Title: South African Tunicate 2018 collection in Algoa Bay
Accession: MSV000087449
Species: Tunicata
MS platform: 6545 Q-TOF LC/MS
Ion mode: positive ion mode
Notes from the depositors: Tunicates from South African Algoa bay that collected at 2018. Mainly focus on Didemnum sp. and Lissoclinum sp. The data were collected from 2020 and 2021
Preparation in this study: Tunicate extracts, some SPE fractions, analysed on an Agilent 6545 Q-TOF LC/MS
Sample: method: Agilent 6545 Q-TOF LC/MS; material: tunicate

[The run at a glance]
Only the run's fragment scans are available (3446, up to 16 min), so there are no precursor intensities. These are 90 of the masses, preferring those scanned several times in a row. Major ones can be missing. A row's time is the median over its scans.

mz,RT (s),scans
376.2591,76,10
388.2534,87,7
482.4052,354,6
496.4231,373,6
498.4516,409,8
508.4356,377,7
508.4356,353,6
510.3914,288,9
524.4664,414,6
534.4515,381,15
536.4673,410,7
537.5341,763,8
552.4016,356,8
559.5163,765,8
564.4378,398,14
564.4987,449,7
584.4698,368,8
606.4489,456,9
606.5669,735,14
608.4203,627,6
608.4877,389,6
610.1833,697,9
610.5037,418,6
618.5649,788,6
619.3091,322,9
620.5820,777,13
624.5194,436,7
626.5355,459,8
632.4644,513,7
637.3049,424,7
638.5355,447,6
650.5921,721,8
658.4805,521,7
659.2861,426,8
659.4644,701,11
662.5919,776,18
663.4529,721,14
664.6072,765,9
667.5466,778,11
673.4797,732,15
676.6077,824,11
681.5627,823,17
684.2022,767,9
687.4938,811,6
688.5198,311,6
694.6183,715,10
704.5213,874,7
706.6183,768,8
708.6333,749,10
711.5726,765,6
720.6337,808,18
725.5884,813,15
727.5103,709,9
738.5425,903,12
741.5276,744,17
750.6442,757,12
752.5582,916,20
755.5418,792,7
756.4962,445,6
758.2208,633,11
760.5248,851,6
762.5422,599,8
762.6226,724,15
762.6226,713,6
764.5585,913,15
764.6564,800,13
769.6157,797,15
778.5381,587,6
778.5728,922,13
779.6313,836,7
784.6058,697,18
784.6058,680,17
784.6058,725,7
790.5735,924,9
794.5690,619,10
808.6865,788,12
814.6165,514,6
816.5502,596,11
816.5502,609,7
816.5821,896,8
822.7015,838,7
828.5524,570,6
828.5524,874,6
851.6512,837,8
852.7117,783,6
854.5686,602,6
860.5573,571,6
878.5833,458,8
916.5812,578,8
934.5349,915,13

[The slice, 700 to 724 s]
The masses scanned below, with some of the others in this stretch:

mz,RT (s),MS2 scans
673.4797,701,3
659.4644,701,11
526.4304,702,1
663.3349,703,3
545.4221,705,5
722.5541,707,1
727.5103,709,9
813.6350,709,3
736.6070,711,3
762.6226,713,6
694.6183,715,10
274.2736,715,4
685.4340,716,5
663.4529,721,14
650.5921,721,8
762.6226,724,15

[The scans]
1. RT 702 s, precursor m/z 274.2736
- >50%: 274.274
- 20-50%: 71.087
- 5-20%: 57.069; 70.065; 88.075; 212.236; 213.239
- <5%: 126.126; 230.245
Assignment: C16H36NO2+; most likely C16H35NO2 as [M+H]+. No structure assigned.

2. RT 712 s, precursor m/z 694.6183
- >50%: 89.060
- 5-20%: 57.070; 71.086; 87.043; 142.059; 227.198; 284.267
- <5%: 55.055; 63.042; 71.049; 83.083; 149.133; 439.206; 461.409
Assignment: Fragments with one fitting formula: 89.060 C4H9O2+, 71.086 C5H11+, 57.070 C4H9+. Possible markers: 89.060 (polyethylene glycol unit).

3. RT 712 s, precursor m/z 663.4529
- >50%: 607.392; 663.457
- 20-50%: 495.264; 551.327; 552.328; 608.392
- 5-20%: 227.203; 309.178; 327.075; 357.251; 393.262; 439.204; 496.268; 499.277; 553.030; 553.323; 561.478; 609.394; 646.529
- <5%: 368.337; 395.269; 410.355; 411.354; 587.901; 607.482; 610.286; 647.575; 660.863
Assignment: C42H64O4P+; most likely C42H63O4P as [M+H]+. No structure assigned. A better scan would help confirm this.
Assigned peaks:
  439.204 = C26H32O4P+
  495.264 = C30H40O4P+ (loss of C12H24)
  551.327 = C34H48O4P+ (loss of C8H16)
  607.392 = C38H56O4P+ (loss of C4H8)
  663.457 = C42H64O4P+ (precursor)
Chance of each structure for C42H63O4P [M+H]+:
  0.28 Tris(2,4-di-tert-butylphenyl)phosphate, CC(C)(C)c1ccc(OP(=O)(Oc2ccc(C(C)(C)C)cc2C(C)(C)C)Oc2ccc(C(C)(C)C)cc2C(C)(C)C)c(C(C)(C)C)c1
  0.03 CC(C)(C)c1cc(OP(=O)(Oc2ccc(C(C)(C)C)cc2C(C)(C)C)Oc2ccc(C(C)(C)C)cc2C(C)(C)C)cc(C(C)(C)C)c1
  0.69 something else

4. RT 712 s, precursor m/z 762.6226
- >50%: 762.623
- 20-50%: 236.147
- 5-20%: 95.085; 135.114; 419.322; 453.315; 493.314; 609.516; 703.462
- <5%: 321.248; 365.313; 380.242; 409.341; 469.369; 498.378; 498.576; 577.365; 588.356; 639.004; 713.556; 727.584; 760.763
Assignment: Neutral losses: H2O + NH3 to 727.584. Fragments with one fitting formula: 95.085 C7H11+.

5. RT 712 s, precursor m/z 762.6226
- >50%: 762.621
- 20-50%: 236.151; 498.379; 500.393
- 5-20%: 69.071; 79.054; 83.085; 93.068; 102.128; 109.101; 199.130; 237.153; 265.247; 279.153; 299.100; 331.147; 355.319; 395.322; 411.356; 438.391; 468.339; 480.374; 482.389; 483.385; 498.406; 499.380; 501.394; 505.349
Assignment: Fragments with one fitting formula: 109.101 C8H13+, 102.128 C6H16N+, 83.085 C6H11+, 79.054 C6H7+, 69.071 C5H9+.

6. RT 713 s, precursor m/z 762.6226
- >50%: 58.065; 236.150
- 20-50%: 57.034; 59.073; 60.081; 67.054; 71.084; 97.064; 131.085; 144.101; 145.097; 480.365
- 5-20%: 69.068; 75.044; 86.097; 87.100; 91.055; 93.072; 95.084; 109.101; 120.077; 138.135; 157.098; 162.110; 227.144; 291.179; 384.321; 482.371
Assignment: Fragments are those of a DGTS or DGTA betaine lipid. Mass fits DGTS 36:3, C46H83NO7, as [M+H]+. Sum composition; the individual chains are not resolved.
Assigned peaks:
  57.034 = C3H5O+
  58.065 = C3H8N+
  67.054 = C5H7+
  75.044 = C3H7O2+
  91.055 = C7H7+
  97.064 = C6H9O+
  109.101 = C8H13+
  131.085 = C10H11+
  144.101 = C7H14NO2+
  227.144 = C16H19O+
  236.150 = C10H22NO5+
  291.179 = C14H27O6+

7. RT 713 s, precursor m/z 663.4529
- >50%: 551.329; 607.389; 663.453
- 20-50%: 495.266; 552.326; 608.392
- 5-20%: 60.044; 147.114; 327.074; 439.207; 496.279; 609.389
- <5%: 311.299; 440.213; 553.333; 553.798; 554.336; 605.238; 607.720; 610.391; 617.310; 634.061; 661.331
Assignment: C42H64O4P+; most likely C42H63O4P as [M+H]+. No structure assigned. A better scan would help confirm this.
Assigned peaks:
  495.266 = C30H40O4P+ (loss of C12H24)
  551.329 = C34H48O4P+ (loss of C8H16)
  607.389 = C38H56O4P+ (loss of C4H8)
  663.453 = C42H64O4P+ (precursor)
Chance of each structure for C42H63O4P [M+H]+:
  0.28 Tris(2,4-di-tert-butylphenyl)phosphate, CC(C)(C)c1ccc(OP(=O)(Oc2ccc(C(C)(C)C)cc2C(C)(C)C)Oc2ccc(C(C)(C)C)cc2C(C)(C)C)c(C(C)(C)C)c1
  0.03 CC(C)(C)c1cc(OP(=O)(Oc2ccc(C(C)(C)C)cc2C(C)(C)C)Oc2ccc(C(C)(C)C)cc2C(C)(C)C)cc(C(C)(C)C)c1
  0.69 something else

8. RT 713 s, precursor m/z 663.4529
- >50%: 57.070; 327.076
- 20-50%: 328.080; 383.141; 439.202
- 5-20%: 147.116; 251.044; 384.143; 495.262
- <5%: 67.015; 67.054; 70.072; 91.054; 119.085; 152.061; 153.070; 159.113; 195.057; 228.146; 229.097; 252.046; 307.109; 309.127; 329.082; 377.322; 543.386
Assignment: The ion is C42H64O4P+. A better scan would help confirm this.
Assigned peaks:
  57.070 = C4H9+
  119.085 = C9H11+
  383.141 = C22H24O4P+
  439.202 = C26H32O4P+

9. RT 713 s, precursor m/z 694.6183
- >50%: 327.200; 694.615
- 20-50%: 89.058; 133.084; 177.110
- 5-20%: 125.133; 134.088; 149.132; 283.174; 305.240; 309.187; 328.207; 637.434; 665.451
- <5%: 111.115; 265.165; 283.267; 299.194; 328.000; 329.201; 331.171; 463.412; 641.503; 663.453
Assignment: Fragments with one fitting formula: 149.132 C11H17+, 125.133 C9H17+.

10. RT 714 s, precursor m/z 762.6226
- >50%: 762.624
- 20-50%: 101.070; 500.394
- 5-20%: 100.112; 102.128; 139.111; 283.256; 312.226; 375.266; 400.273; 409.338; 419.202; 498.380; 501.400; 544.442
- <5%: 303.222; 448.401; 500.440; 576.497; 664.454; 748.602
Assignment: Fragments with one fitting formula: 102.128 C6H16N+, 100.112 C6H14N+.

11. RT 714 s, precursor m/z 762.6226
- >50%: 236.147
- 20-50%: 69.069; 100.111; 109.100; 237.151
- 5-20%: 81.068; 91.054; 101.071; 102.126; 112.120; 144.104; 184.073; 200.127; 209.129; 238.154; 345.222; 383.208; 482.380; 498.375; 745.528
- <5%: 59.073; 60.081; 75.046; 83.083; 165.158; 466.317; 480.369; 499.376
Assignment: Fragments with one fitting formula: 101.071 C4H9N2O+, 100.111 C6H14N+, 91.054 C7H7+, 69.069 C5H9+.

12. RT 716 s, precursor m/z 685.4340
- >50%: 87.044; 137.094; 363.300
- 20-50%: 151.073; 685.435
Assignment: Best ion formula, uncertain: C42H63NaO4P+. This ion alone may not settle the call.

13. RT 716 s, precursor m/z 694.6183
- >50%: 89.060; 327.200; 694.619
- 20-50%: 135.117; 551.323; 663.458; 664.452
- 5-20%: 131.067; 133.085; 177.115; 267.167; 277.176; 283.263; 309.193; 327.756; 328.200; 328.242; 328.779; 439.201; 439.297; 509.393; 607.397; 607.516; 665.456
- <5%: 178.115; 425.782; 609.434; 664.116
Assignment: Fragments with one fitting formula: 135.117 C10H15+, 89.060 C4H9O2+. Possible markers: 89.060 (polyethylene glycol unit).

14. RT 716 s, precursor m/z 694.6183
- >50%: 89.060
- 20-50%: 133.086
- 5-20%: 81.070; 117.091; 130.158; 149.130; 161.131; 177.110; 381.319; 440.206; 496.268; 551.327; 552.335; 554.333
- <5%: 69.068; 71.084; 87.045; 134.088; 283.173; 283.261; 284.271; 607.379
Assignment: Fragments with one fitting formula: 133.086 C6H13O3+, 89.060 C4H9O2+, 81.070 C6H9+. Possible markers: 133.086 (polyethylene glycol unit), 89.060 (polyethylene glycol unit).

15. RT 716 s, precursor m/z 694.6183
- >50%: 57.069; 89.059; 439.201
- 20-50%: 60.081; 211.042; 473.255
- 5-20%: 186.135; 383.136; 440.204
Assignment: Fragments with one fitting formula: 89.059 C4H9O2+, 60.081 C3H10N+, 57.069 C4H9+. Possible markers: 89.059 (polyethylene glycol unit).

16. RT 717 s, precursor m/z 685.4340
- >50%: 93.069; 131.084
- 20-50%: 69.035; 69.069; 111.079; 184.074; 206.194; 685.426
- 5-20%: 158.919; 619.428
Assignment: Fragments with one fitting formula: 93.069 C7H9+, 69.069 C5H9+.

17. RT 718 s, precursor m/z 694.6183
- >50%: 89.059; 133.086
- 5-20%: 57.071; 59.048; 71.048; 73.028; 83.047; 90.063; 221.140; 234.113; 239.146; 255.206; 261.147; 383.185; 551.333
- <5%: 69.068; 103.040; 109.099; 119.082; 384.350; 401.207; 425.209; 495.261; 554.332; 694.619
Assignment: Fragments with one fitting formula: 133.086 C6H13O3+, 89.059 C4H9O2+, 73.028 C3H5O2+, 57.071 C4H9+. Possible markers: 133.086 (polyethylene glycol unit), 89.059 (polyethylene glycol unit).

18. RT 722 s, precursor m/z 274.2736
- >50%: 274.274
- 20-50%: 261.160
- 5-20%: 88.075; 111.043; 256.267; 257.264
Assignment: Best ion formula, uncertain: C16H36NO2+.

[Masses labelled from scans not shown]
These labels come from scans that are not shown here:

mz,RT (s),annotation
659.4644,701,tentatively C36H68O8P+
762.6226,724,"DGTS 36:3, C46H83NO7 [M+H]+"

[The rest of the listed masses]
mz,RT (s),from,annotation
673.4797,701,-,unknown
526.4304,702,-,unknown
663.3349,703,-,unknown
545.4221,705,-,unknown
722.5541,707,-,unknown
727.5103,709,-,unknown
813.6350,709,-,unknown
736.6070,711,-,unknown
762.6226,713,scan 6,"DGTS 36:3, C46H83NO7 [M+H]+"
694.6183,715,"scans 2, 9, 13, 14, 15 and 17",unknown
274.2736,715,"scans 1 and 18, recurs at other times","probably C16H35NO2 [M+H]+ (perhaps background, or a peak's tail)"
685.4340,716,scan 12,tentatively C42H63NaO4P+
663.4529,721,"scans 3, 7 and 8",probably C42H63O4P [M+H]+
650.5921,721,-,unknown